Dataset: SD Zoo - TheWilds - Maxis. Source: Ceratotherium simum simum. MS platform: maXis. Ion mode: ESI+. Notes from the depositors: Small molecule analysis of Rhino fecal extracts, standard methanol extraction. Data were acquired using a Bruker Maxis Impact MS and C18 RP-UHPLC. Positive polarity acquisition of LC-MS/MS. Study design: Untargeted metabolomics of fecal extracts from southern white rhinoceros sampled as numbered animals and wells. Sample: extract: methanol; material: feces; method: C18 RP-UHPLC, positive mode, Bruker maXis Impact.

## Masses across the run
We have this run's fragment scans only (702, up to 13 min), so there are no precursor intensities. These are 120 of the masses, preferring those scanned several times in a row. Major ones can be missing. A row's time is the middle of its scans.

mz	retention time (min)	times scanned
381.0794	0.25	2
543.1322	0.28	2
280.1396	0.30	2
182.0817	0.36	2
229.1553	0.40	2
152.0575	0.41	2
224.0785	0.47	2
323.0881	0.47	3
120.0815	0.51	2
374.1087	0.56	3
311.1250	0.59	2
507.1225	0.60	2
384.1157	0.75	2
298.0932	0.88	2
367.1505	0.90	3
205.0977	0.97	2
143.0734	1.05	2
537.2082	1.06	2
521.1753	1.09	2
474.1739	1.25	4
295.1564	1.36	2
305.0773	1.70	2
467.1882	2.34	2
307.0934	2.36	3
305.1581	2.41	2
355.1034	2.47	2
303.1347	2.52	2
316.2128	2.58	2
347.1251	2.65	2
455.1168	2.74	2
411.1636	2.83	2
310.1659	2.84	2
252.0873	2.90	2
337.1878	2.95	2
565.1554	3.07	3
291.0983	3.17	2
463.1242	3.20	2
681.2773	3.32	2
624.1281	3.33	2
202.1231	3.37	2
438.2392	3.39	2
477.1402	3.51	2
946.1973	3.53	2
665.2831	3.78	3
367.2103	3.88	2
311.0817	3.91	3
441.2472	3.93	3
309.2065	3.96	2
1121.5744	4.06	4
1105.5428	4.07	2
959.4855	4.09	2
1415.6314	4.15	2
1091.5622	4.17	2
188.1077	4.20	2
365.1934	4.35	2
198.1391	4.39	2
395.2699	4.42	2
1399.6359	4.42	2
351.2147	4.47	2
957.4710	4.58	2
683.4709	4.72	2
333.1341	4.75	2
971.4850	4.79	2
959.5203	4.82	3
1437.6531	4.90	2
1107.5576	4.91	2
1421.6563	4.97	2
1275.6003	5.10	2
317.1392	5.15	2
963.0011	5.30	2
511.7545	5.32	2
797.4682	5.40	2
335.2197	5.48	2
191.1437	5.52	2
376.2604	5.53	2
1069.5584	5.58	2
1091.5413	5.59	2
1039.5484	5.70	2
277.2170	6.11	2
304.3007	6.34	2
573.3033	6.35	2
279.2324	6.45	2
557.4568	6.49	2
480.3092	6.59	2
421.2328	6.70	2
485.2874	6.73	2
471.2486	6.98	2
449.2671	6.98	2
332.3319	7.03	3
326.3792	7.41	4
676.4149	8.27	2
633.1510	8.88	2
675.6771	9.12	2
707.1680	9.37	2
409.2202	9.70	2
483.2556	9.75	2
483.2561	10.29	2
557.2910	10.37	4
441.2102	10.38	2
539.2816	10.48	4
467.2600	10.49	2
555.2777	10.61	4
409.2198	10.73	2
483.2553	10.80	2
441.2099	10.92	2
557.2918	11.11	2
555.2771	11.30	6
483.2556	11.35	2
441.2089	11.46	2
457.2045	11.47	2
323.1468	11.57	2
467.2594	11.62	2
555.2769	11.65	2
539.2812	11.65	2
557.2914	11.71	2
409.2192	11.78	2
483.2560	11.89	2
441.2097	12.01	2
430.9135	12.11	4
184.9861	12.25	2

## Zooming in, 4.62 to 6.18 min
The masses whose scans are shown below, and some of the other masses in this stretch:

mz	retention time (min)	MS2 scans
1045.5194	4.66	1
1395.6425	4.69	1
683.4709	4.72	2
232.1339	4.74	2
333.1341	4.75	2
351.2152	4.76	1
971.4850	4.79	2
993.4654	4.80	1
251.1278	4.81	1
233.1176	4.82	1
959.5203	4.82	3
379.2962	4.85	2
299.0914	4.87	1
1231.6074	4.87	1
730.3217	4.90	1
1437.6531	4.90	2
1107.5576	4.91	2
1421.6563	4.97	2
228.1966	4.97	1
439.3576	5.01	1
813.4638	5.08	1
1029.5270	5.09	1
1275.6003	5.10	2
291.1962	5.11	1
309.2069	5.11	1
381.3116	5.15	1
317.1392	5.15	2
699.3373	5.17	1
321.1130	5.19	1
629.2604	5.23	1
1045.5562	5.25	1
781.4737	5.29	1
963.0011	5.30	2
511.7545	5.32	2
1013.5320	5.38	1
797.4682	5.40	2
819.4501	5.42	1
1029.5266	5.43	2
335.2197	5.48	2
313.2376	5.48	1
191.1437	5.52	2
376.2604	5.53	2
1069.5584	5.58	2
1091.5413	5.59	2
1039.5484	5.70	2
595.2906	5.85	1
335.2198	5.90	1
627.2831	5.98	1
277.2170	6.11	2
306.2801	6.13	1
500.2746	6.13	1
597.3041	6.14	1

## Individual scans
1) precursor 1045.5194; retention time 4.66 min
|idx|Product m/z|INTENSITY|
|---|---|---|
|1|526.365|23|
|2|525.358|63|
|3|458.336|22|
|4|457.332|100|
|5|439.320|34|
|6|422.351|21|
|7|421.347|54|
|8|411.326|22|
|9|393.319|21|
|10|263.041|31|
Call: Likely formula C51H80O22 ([M+H]+, ion C51H81O22+).
Annotated peaks: 457.332 = C29H45O4+ | 439.320 = C29H43O3+ | 421.347 = C30H45O+ | 411.326 = C28H43O2+ | 393.319 = C28H41O+ | 263.041 = C9H11O9+

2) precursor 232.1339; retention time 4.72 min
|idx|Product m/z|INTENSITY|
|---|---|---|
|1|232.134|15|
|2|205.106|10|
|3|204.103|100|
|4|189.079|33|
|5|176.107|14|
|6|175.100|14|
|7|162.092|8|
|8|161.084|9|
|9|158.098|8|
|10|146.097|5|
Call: Likely formula C14H17NO2 ([M+H]+, ion C14H18NO2+).
Candidates for C14H17NO2 [M+H]+, with the chance of each: 6-ethoxy-2,2,4-trimethylquinolin-8-one, CCOC1=CC(=O)C2=NC(C)(C)C=C(C)C2=C1: 0.17 | other: 0.83
Annotated peaks: 232.134 = precursor | 204.103 = C12H14NO2+ (C2H4 lost) | 189.079 = C11H11NO2+• | 176.107 = C11H14NO+ (C3H4O lost) | 175.100 = C11H13NO+• | 162.092 = C10H12NO+ (C4H6O lost) | 158.098 = C11H12N+ (C3H6O2 lost) | 146.097 = C10H12N+ (C4H6O2 lost)

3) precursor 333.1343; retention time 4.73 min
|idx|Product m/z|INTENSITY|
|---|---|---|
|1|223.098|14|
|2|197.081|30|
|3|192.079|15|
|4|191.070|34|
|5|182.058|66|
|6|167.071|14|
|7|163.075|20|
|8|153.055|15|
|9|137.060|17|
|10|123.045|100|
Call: Tentatively COc1cc(C2COc3cc(O)ccc3C2)c(O)c(OC)c1OC or a related isomer (C18H20O6, [M+H]+).
Candidates for C18H20O6 [M+H]+, with the chance of each: COc1cc(C2COc3cc(O)ccc3C2)c(O)c(OC)c1OC: 0.10 | 5'-Hydroxy-3'-methoxysativan, COc1c(O)cc(C2COc3cc(O)ccc3C2)c(OC)c1OC: 0.08 | Lonchocarpan, COc1cc(O)c(OC)c(OC)c1C1COc2cc(O)ccc2C1: 0.08 | COc1cc(O)c(C2COc3cc(O)ccc3C2)c(OC)c1OC (in silico): 0.03 | other: 0.71
Annotated peaks: 223.098 = C12H15O4+ | 197.081 = C10H13O4+ | 192.079 = C11H12O3+• | 191.070 = C11H11O3+ | 182.058 = C9H10O4+• | 167.071 = C9H11O3+ | 163.075 = C10H11O2+ | 153.055 = C8H9O3+ | 137.060 = C8H9O2+ | 123.045 = C7H7O2+

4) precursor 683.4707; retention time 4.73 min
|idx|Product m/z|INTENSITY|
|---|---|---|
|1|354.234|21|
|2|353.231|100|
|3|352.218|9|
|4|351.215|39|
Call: Best ion formula, uncertain: C36H68NaO10+.
Annotated peaks: 353.231 = C18H34NaO5+ | 351.215 = C18H32NaO5+

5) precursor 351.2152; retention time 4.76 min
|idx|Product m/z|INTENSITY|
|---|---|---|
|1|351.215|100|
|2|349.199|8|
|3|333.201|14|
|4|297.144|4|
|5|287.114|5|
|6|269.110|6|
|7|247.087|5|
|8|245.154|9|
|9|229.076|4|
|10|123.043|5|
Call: Best ion formula, uncertain: C18H32NaO5+.

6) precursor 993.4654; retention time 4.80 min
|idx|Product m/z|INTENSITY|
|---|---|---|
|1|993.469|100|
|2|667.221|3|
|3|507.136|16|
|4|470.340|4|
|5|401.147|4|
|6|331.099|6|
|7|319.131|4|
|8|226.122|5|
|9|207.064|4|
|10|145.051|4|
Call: Best ion formula, uncertain: C48H74NaO20+.
Candidates for C48H74O20 [M+Na]+, with the chance of each: CC1OC(OC2C(O)C(C(=O)O)OC(OC3CCC4(C)C(CCC5(C)C4CC=C4C6CC(C)(C)CCC6(C(=O)O)C(O)CC45C)C3(C)C=O)C2OC2OC(CO)C(O)C(O)C2O)C(O)C(O)C1O: 0.29 | Uralsaponin S, CC1OC(OC2C(OC3C(OC4CCC5(C)C(CCC6(C)C5C(=O)C=C5C7CC(C)(C(=O)O)C(O)CC7(C)CCC56C)C4(C)C)OC(C(=O)O)C(O)C3O)OC(CO)C(O)C2O)C(O)C(O)C1O: 0.06 | CC1OC(OC2C(OC3C(OC4CCC5(C)C(CCC6(C)C5CC=C5C7CC(C)(CO)C(O)CC78CC(OC8=O)C56C)C4(C)C)OC(C(=O)O)C(O)C3O)OC(CO)C(O)C2O)C(O)C(O)C1O: 0.04 | CC1OC(OC2C(OC3C(OC4CCC5(C)C(CCC6(C)C5CC=C5C7CC(C)(C(=O)O)CC(=O)C7(C)CCC56C)C4(C)CO)OC(C(=O)O)C(O)C3O)OC(CO)C(O)C2O)C(O)C(O)C1O: 0.03 | other: 0.58
Annotated peaks: 993.469 = precursor | 667.221 = C29H40NaO16+ | 401.147 = C18H25O10+ | 331.099 = C21H15O4+ | 319.131 = C19H20NaO3+ | 226.122 = C12H18O4+• | 207.064 = C9H12NaO4+

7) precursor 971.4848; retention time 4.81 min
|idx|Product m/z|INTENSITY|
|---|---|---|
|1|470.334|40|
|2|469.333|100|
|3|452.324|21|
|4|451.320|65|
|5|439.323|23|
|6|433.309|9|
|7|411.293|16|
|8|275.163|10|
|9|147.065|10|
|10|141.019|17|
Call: Likely formula C48H74O20 ([M+H]+, ion C48H75O20+). A better scan would help confirm this.
Candidates for C48H74O20 [M+H]+, with the chance of each: CC1OC(OC2C(O)C(C(=O)O)OC(OC3CCC4(C)C(CCC5(C)C4CC=C4C6CC(C)(C)CCC6(C(=O)O)C(O)CC45C)C3(C)C=O)C2OC2OC(CO)C(O)C(O)C2O)C(O)C(O)C1O: 0.17 | CC1OC(OC2C(OC3C(OC4CCC5(C)C(CCC6(C)C5CC=C5C7CC(C)(CO)C(O)CC78CC(OC8=O)C56C)C4(C)C)OC(C(=O)O)C(O)C3O)OC(CO)C(O)C2O)C(O)C(O)C1O: 0.08 | other: 0.75
Annotated peaks: 469.333 = C30H45O4+ | 439.323 = C29H43O3+ | 411.293 = C27H39O3+ | 141.019 = C6H5O4+

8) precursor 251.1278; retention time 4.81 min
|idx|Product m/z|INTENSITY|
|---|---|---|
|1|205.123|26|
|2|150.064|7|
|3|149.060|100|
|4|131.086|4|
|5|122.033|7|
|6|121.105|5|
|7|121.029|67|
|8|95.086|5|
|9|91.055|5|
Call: Likely formula C14H18O4 ([M+H]+, ion C14H19O4+).
Annotated peaks: 205.123 = C13H17O2+ (CH2O2 lost) | 149.060 = C9H9O2+ | 131.086 = C10H11+ | 121.029 = C7H5O2+ | 95.086 = C7H11+ | 91.055 = C7H7+

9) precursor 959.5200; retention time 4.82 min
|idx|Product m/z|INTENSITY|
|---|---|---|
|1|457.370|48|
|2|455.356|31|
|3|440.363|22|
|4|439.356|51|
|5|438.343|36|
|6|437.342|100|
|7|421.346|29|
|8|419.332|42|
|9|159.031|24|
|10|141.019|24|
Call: Likely formula C48H78O19 ([M+H]+, ion C48H79O19+). A better scan would help confirm this.
Candidates for C48H78O19 [M+H]+, with the chance of each: CC1OC(OC2C(OC3C(OC4CCC5(C)C(CCC6(C)C5CC=C5C7CC(C)(CO)CC(O)C7(C)CCC56C)C4(C)CO)OC(C(=O)O)C(O)C3O)OC(CO)C(O)C2O)C(O)C(O)C1O: 0.12 | soyasaponin A3, CC1OC(OC2C(OC3C(OC4CCC5(C)C(CCC6(C)C5CC=C5C7CC(C)(C)C(O)C(O)C7(C)CCC56C)C4(C)CO)OC(C(=O)O)C(O)C3O)OC(CO)C(O)C2O)C(O)C(O)C1O: 0.07 | other: 0.81
Annotated peaks: 457.370 = C30H49O3+ | 455.356 = C30H47O3+ | 437.342 = C30H45O2+ | 419.332 = C30H43O+ | 141.019 = C6H5O4+

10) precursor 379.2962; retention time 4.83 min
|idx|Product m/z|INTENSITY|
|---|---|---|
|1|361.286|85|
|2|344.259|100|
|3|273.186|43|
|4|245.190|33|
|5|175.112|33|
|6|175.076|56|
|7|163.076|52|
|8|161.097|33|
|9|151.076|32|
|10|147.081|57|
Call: Best ion formula, uncertain: C22H39N2O3+.
Annotated peaks: 361.286 = C22H37N2O2+ (H2O lost) | 344.259 = C22H34NO2+ (H2O + NH3 lost) | 175.112 = C12H15O+ | 175.076 = C11H11O2+ | 163.076 = C10H11O2+ | 161.097 = C11H13O+ | 151.076 = C9H11O2+ | 147.081 = C10H11O+

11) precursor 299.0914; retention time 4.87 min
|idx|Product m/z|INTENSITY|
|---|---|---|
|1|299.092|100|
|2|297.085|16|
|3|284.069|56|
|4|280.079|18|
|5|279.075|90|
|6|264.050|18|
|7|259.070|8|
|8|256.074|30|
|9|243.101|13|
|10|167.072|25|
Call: Likely formula C17H14O5 ([M+H]+, ion C17H15O5+).

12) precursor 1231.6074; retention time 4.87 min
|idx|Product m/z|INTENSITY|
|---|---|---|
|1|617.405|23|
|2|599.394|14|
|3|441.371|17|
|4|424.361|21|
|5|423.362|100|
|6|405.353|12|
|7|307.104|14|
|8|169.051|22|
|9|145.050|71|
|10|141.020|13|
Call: Composition C60H95O26+; not identified further.
Candidates for C60H94O26 [M+H]+, with the chance of each: CC1=C(OC2OC(CO)C(O)C(O)C2O)C(=O)CC(OC2CC(C)(C)CC3C4=CCC5C6(C)CCC(OC7OC(C(=O)O)C(O)C(O)C7OC7OC(CO)C(O)C(O)C7OC7OC(C)C(O)C(O)C7O)C(C)(CO)C6CCC5(C)C4(C)CCC23C)O1: 0.18 | other: 0.82
Annotated peaks: 423.362 = C30H47O+ | 405.353 = C30H45+ | 307.104 = C12H19O9+ | 169.051 = C8H9O4+ | 145.050 = C6H9O4+ | 141.020 = C6H5O4+

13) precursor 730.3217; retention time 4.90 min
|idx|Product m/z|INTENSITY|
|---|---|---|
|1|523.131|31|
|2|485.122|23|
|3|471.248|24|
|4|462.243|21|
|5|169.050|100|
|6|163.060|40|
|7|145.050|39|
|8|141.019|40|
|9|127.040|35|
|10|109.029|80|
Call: Fragments with one fitting formula: 127.040 C6H7O3+, 109.029 C6H5O2+.

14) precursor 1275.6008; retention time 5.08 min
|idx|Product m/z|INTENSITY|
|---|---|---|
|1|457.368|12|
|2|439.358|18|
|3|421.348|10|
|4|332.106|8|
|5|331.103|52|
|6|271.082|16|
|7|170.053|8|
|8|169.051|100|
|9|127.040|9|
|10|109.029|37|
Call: [M+H]+ of C61H94O28; probably Soyasaponin Af, CC(=O)OCC1OC(OC2C(O)COC(OC3C(O)C(C)(C)CC4C5=CCC6C7(C)CCC(OC8OC(C(=O)O)C(O)C(O)C8OC8OC(CO)C(O)C(O)C8O)C(C)(CO)C7CCC6(C)C5(C)CCC43C)C2O)C(OC(C)=O)C(OC(C)=O)C1OC(C)=O or a near isomer.
Annotated peaks: 457.368 = C30H49O3+ | 439.358 = C30H47O2+ | 421.348 = C30H45O+ | 331.103 = C14H19O9+ | 271.082 = C12H15O7+ | 169.051 = C8H9O4+ | 127.040 = C6H7O3+ | 109.029 = C6H5O2+

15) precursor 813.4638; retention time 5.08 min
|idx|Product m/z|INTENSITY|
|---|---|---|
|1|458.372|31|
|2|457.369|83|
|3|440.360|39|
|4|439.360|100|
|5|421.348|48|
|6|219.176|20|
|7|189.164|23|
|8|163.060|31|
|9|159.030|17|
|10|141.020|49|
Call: Tentatively Kudzusaponin SA1, CC1(C)CC2C3=CCC4C5(C)CCC(OC6OC(C(=O)O)C(O)C(O)C6OC6OC(CO)C(O)C(O)C6O)C(C)(CO)C5CCC4(C)C3(C)CCC2(C)C(O)C1O or a related isomer (C42H68O15, [M+H]+).
Candidates for C42H68O15 [M+H]+, with the chance of each: Kudzusaponin SA1, CC1(C)CC2C3=CCC4C5(C)CCC(OC6OC(C(=O)O)C(O)C(O)C6OC6OC(CO)C(O)C(O)C6O)C(C)(CO)C5CCC4(C)C3(C)CCC2(C)C(O)C1O: 0.35 | CC1(CO)CCC2(CO)C(O)CC3(C)C(=CCC4C5(C)CCC(OC6OC(C(=O)O)C(O)C(OC7OC(CO)C(O)C(O)C7O)C6O)C(C)(C)C5CCC43C)C2C1: 0.04 | CC1(CO)CC(O)C2(C)CCC3(C)C(=CCC4C5(C)CCC(OC6OC(C(=O)O)C(O)C(O)C6OC6OC(CO)C(O)C(O)C6O)C(C)(CO)C5CCC43C)C2C1: 0.04 | other: 0.57
Annotated peaks: 457.369 = C30H49O3+ | 439.360 = C30H47O2+ | 421.348 = C30H45O+ | 219.176 = C15H23O+ | 189.164 = C14H21+ | 159.030 = C6H7O5+ | 141.020 = C6H5O4+

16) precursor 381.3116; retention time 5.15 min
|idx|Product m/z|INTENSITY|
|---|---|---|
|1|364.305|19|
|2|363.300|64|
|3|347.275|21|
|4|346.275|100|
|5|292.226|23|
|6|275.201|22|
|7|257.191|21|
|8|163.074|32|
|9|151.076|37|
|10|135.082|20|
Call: Best ion formula, uncertain: C22H41N2O3+. The call may need more than this one scan.

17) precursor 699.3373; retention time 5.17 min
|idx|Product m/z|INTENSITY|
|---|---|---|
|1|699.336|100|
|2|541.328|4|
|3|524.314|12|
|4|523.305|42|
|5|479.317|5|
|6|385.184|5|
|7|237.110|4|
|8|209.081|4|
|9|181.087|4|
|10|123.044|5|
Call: Best ion formula, uncertain: C36H52NaO12+.
Annotated peaks: 699.336 = precursor | 523.305 = C30H44NaO6+ | 385.184 = C17H30NaO8+ | 237.110 = C11H18NaO4+ | 209.081 = C11H13O4+ | 181.087 = C10H13O3+ | 123.044 = C7H7O2+

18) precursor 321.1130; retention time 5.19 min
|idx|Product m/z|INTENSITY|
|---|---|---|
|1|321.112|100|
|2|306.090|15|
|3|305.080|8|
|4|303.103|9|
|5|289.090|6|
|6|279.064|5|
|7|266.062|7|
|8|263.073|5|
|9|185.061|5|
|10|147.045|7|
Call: Likely formula C20H16O4 ([M+H]+, ion C20H17O4+).

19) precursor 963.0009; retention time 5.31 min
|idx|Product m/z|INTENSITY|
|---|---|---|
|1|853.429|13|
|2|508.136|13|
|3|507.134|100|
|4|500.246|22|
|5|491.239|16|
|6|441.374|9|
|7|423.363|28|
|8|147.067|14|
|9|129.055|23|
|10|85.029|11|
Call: Fragments with one fitting formula: 85.029 C4H5O2+.

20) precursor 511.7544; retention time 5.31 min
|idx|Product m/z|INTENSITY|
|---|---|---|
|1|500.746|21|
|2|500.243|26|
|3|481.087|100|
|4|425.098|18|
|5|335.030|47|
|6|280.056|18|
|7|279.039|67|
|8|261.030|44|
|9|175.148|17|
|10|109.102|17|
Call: Fragments with one fitting formula: 109.102 C8H13+.

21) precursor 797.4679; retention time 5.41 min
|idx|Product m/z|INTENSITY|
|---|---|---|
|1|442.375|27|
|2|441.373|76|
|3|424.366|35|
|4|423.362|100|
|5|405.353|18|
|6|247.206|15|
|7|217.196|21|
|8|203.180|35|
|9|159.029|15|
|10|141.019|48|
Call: Tentatively Soyasaponin III, CC1(C)CC(O)C2(C)CCC3(C)C(=CCC4C5(C)CCC(OC6OC(C(=O)O)C(O)C(O)C6OC6OC(CO)C(O)C(O)C6O)C(C)(CO)C5CCC43C)C2C1 or a related isomer (C42H68O14, [M+H]+).
Annotated peaks: 441.373 = C30H49O2+ | 423.362 = C30H47O+ | 405.353 = C30H45+ | 247.206 = C17H27O+ | 217.196 = C16H25+ | 203.180 = C15H23+ | 159.029 = C6H7O5+ | 141.019 = C6H5O4+

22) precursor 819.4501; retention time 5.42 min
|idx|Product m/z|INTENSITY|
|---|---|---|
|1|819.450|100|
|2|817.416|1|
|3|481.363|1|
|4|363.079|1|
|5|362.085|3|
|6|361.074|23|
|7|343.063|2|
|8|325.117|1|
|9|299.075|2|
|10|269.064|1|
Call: Comes out with scan 21, and the two masses fit one molecule, C42H68O14, as [M+H]+ there and [M+Na]+ here. Tentatively Soyasaponin III, CC1(C)CC(O)C2(C)CCC3(C)C(=CCC4C5(C)CCC(OC6OC(C(=O)O)C(O)C(O)C6OC6OC(CO)C(O)C(O)C6O)C(C)(CO)C5CCC43C)C2C1 or a related isomer (C42H68O14, [M+Na]+).
Annotated peaks: 819.450 = precursor | 361.074 = C21H13O6+ | 343.063 = C21H11O5+ | 299.075 = C11H16NaO8+ | 269.064 = C10H14NaO7+

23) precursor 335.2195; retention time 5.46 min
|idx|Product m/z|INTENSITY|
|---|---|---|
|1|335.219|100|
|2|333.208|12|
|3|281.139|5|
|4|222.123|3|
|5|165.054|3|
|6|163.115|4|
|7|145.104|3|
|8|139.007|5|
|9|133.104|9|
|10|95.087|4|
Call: Best ion formula, uncertain: C18H32NaO4+. A better scan would help confirm this.

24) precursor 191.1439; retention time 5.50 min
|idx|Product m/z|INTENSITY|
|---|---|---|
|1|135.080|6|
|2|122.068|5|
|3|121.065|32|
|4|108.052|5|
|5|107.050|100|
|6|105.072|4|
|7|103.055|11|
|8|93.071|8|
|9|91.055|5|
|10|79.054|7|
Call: Composition C13H19O+; not identified further.
Annotated peaks: 135.080 = C9H11O+ (C4H8 lost) | 121.065 = C8H9O+ (C5H10 lost) | 107.050 = C7H7O+ (C6H12 lost) | 103.055 = C8H7+ (C5H12O lost) | 93.071 = C7H9+ (C6H10O lost) | 91.055 = C7H7+ | 79.054 = C6H7+

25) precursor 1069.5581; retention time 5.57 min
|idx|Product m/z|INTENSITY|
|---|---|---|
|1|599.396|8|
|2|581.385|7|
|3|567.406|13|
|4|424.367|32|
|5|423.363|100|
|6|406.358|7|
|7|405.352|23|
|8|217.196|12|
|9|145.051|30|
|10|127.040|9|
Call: [M+H]+ of C54H84O21; probably Soyasaponin bg, CC1=C(O)C(=O)CC(OC2CC(C)(C)CC3C4=CCC5C6(C)CCC(OC7OC(C(=O)O)C(O)C(O)C7OC7OC(CO)C(O)C(O)C7OC7OC(C)C(O)C(O)C7O)C(C)(CO)C6CCC5(C)C4(C)CCC23C)O1 or a near isomer.
Annotated peaks: 599.396 = C36H55O7+ | 423.363 = C30H47O+ | 405.352 = C30H45+ | 217.196 = C16H25+ | 145.051 = C6H9O4+ | 127.040 = C6H7O3+

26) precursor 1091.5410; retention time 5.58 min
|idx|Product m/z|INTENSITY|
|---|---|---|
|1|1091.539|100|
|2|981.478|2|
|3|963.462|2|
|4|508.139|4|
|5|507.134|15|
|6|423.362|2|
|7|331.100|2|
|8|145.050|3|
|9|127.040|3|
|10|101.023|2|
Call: Appears at about the same time as scan 25, and the two masses fit one molecule, C54H84O21, as [M+H]+ there and [M+Na]+ here. [M+Na]+ of C54H84O21; probably Soyasaponin bg, CC1=C(O)C(=O)CC(OC2CC(C)(C)CC3C4=CCC5C6(C)CCC(OC7OC(C(=O)O)C(O)C(O)C7OC7OC(CO)C(O)C(O)C7OC7OC(C)C(O)C(O)C7O)C(C)(CO)C6CCC5(C)C4(C)CCC23C)O1 or a near isomer.
Annotated peaks: 1091.539 = precursor | 981.478 = C49H73O20+ | 423.362 = C28H48NaO+ | 331.100 = C12H20NaO9+ | 145.050 = C6H9O4+ | 127.040 = C6H7O3+ | 101.023 = C4H5O3+

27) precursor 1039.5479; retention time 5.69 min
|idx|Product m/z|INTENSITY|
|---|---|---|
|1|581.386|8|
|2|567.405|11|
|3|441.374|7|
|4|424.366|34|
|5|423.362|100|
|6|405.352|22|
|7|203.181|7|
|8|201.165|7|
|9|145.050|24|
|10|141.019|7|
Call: [M+H]+ of C53H82O20; probably 3-Rha(1-2)Ara(1-2)GluA-22-DDMP Soyasaponenol B (NMR), CC1=C(O)C(=O)CC(OC2CC(C)(C)CC3C4=CCC5C6(C)CCC(OC7OC(C(=O)O)C(O)C(O)C7OC7OCC(O)C(O)C7OC7OC(C)C(O)C(O)C7O)C(C)(CO)C6CCC5(C)C4(C)CCC23C)O1 or a near isomer.
Annotated peaks: 581.386 = C36H53O6+ | 441.374 = C30H49O2+ | 423.362 = C30H47O+ | 405.352 = C30H45+ | 203.181 = C15H23+ | 201.165 = C15H21+ | 145.050 = C6H9O4+ | 141.019 = C6H5O4+

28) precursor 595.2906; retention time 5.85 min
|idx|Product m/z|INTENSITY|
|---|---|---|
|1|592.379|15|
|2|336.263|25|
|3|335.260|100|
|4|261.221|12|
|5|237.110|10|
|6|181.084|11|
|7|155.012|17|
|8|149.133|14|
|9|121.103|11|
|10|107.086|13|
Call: Fragments with one fitting formula: 149.133 C11H17+, 107.086 C8H11+.

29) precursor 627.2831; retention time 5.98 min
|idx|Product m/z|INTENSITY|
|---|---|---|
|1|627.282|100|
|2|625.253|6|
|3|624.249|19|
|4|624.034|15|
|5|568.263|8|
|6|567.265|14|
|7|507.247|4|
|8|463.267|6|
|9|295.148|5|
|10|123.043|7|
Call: Best ion formula, uncertain: C35H39N4O7+. A better scan would help confirm this.
Annotated peaks: 627.282 = precursor | 568.263 = C34H36N2O6+• | 567.265 = C33H35N4O5+ (C2H4O2 lost) | 463.267 = C33H35O2+ | 295.148 = C23H19+ | 123.043 = C5H5N3O+•

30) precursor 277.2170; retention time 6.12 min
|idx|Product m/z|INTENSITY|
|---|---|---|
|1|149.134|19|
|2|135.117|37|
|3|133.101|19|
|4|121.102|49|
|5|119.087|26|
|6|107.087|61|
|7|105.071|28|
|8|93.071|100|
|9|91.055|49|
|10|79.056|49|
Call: Composition C18H29O2+; not identified further.
Annotated peaks: 149.134 = C11H17+ | 135.117 = C10H15+ | 133.101 = C10H13+ | 121.102 = C9H13+ | 119.087 = C9H11+ | 107.087 = C8H11+ | 105.071 = C8H9+ | 91.055 = C7H7+

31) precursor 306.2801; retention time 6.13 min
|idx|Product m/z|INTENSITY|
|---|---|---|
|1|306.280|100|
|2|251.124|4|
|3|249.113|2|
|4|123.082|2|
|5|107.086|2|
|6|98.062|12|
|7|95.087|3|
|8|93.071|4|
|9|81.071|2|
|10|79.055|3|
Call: Best ion formula, uncertain: C20H36NO+.

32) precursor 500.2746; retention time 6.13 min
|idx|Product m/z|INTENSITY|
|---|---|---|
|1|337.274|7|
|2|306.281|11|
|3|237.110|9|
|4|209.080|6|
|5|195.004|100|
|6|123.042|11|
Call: Likely formula C23H44NO7P ([M+Na]+, ion C23H44NNaO7P+).
Candidates for C23H44NO7P [M+Na]+, with the chance of each: GP-NAE 18:2, CCCCCC=CCC=CCCCCCCCC(=O)NCCOP(=O)(O)OCC(O)CO: 0.24 | other: 0.76
Annotated peaks: 306.281 = C20H36NO+ | 237.110 = C11H18NaO4+ | 209.080 = C9H14NaO4+ | 195.004 = C3H9NaO6P+ | 123.042 = C5H8NaO2+

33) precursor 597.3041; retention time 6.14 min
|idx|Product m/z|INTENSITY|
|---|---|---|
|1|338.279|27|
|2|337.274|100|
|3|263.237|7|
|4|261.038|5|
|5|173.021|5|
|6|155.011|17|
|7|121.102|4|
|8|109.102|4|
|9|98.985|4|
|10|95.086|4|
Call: A weak lead: LPI 18:2, C27H49O12P, [M+H]+.
Annotated peaks: 337.274 = C21H37O3+ | 261.038 = C6H14O9P+ | 173.021 = C3H10O6P+ | 155.011 = C3H8O5P+ | 121.102 = C9H13+ | 109.102 = C8H13+ | 98.985 = H4O4P+ | 95.086 = C7H11+

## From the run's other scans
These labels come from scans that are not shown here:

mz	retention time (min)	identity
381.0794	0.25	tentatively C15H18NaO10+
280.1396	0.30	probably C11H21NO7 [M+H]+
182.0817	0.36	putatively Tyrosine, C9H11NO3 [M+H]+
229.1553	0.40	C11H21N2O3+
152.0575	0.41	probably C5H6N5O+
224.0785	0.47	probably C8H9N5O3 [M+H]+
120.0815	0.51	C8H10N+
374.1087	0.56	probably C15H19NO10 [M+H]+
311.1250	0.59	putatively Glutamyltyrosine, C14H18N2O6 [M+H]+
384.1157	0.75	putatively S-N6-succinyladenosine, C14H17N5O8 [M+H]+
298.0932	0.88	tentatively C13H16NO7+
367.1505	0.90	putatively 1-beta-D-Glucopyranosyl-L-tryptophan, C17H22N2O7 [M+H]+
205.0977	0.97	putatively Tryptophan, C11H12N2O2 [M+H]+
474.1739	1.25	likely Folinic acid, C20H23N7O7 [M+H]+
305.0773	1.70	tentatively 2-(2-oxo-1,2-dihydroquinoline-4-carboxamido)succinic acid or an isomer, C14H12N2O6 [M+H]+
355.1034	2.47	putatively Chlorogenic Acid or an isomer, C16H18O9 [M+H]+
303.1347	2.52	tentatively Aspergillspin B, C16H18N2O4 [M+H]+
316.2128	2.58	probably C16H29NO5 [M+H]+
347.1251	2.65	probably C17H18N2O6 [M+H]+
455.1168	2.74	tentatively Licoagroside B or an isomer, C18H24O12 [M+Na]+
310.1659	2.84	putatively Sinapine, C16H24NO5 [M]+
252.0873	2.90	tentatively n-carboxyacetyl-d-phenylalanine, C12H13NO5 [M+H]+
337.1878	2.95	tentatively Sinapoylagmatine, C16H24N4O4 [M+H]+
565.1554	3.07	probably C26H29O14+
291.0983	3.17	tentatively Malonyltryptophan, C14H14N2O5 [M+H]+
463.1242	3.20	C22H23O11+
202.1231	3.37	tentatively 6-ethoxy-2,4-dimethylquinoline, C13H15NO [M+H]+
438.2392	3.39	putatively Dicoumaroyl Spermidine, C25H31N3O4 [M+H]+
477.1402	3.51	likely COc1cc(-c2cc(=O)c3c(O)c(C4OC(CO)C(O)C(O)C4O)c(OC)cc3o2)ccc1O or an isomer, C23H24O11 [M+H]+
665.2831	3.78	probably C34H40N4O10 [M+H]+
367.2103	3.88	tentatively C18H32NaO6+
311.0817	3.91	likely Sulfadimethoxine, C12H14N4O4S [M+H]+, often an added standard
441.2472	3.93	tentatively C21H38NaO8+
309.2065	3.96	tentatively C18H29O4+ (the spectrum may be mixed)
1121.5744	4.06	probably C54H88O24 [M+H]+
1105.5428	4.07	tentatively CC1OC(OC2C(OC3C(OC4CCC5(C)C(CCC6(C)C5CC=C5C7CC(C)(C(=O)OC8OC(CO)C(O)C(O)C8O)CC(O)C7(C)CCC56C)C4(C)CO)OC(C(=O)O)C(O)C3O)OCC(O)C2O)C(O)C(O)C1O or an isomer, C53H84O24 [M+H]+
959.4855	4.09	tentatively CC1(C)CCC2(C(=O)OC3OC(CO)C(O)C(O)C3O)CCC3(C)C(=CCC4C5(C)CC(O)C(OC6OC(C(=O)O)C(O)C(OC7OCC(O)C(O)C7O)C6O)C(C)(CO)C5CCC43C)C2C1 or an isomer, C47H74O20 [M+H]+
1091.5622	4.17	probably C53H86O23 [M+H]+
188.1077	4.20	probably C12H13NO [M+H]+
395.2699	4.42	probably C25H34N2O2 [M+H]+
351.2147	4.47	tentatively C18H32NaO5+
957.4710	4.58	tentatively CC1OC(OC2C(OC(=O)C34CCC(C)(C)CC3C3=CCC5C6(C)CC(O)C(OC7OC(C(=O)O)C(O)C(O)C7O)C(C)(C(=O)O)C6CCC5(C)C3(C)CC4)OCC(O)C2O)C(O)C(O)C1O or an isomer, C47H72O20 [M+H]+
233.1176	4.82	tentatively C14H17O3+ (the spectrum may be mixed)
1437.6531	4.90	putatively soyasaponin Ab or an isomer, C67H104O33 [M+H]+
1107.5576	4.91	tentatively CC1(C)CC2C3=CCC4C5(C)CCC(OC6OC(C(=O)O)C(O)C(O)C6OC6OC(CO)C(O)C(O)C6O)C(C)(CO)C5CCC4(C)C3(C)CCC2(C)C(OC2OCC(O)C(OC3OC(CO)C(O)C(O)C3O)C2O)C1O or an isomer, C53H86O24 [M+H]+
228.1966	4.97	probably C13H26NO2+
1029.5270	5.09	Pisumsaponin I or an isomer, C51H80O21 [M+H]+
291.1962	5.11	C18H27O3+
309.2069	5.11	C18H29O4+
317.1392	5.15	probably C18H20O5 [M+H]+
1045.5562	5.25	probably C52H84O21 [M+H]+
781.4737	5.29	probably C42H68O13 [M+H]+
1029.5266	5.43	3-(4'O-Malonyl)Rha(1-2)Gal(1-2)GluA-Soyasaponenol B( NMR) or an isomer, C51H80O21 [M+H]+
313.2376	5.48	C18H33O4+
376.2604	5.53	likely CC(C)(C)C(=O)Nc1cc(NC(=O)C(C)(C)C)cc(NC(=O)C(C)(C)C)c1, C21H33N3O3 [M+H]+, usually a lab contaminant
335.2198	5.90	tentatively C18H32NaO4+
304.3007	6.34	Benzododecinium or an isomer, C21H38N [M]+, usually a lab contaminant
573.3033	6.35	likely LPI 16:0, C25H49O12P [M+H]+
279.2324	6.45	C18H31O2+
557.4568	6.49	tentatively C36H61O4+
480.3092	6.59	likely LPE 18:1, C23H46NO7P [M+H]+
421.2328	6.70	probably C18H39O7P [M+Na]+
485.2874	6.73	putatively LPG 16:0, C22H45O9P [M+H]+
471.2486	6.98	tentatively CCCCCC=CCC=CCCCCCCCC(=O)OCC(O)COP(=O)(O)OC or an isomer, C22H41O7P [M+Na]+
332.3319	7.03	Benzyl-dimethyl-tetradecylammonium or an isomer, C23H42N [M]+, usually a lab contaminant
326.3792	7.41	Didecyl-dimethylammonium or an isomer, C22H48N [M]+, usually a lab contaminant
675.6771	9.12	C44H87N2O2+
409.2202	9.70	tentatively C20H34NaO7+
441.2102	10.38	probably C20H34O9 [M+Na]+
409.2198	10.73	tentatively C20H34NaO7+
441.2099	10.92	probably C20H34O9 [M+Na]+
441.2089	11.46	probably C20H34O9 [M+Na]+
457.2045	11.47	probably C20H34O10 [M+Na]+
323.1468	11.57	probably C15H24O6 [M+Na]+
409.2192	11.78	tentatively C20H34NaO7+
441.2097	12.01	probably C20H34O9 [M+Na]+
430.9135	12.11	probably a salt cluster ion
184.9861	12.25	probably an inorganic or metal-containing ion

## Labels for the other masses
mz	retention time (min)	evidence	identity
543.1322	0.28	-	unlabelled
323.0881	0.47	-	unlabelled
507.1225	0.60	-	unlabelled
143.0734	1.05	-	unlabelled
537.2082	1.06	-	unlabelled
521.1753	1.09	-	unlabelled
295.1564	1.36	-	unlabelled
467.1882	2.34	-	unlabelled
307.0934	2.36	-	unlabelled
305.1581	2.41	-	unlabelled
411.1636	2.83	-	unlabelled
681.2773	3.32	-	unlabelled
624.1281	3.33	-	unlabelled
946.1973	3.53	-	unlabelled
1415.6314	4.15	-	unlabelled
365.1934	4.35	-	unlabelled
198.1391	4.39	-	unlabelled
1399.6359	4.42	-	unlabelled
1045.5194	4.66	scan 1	probably C51H80O22 [M+H]+
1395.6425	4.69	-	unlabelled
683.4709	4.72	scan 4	tentatively C36H68NaO10+
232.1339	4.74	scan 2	probably C14H17NO2 [M+H]+
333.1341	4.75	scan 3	tentatively COc1cc(C2COc3cc(O)ccc3C2)c(O)c(OC)c1OC or an isomer, C18H20O6 [M+H]+
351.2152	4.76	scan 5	tentatively C18H32NaO5+
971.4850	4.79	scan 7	probably C48H74O20 [M+H]+
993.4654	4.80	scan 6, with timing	probably [M+Na]+ of the molecule that gives 971.4850 (C48H74O20)
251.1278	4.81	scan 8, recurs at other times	probably C14H18O4 [M+H]+ (perhaps background, or a peak's tail)
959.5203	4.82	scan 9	probably C48H78O19 [M+H]+
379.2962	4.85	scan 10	tentatively C22H39N2O3+
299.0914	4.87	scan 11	probably C17H14O5 [M+H]+
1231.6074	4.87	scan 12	C60H95O26+
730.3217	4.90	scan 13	unlabelled
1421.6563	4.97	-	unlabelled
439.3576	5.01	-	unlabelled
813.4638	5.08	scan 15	tentatively Kudzusaponin SA1 or an isomer, C42H68O15 [M+H]+
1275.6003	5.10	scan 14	likely Soyasaponin Af or an isomer, C61H94O28 [M+H]+
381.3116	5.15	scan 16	tentatively C22H41N2O3+
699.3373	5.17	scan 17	tentatively C36H52NaO12+
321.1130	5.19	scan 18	probably C20H16O4 [M+H]+
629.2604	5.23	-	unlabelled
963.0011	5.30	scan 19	unlabelled
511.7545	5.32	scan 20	unlabelled
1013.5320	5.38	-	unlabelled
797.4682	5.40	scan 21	tentatively Soyasaponin III or an isomer, C42H68O14 [M+H]+
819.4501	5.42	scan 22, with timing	probably [M+Na]+ of the molecule that gives 797.4682 (tentatively Soyasaponin III or an isomer)
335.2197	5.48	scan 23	tentatively C18H32NaO4+
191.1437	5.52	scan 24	C13H19O+
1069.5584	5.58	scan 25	likely Soyasaponin bg or an isomer, C54H84O21 [M+H]+
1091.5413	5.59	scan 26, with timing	probably [M+Na]+ of the molecule that gives 1069.5584 (likely Soyasaponin bg or an isomer)
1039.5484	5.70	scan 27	likely 3-Rha(1-2)Ara(1-2)GluA-22-DDMP Soyasaponenol B (NMR) or an isomer, C53H82O20 [M+H]+
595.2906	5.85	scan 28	unlabelled
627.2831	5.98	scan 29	tentatively C35H39N4O7+
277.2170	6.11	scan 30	C18H29O2+
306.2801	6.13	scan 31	tentatively C20H36NO+
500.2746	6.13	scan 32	probably C23H44NO7P [M+Na]+
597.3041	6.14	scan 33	tentatively LPI 18:2, C27H49O12P [M+H]+
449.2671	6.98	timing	probably [M+H]+ of the molecule that gives 471.2486 (tentatively CCCCCC=CCC=CCCCCCCCC(=O)OCC(O)COP(=O)(O)OC or an isomer)
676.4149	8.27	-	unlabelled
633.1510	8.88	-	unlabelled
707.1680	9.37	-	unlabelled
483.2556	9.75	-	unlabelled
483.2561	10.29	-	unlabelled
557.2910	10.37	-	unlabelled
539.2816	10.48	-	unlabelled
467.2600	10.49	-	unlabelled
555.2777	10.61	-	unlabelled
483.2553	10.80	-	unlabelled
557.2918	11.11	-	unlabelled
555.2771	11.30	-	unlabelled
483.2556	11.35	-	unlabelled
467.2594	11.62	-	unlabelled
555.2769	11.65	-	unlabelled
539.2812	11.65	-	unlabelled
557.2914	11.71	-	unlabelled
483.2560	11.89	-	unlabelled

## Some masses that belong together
- At 4.79 min, 2 masses probably come from one molecule, C48H74O20: 971.4850 [M+H]+ and 993.4654 [M+Na]+.
- At 5.40 min, 2 masses probably come from one molecule, tentatively Soyasaponin III or an isomer (C42H68O14): 797.4682 [M+H]+ and 819.4501 [M+Na]+.
- At 5.58 min, 2 masses probably come from one molecule, likely Soyasaponin bg or an isomer (C54H84O21): 1069.5584 [M+H]+ and 1091.5413 [M+Na]+.
- At 6.98 min, 2 masses probably come from one molecule, tentatively CCCCCC=CCC=CCCCCCCCC(=O)OCC(O)COP(=O)(O)OC or an isomer (C22H41O7P): 471.2486 [M+Na]+ and 449.2671 [M+H]+.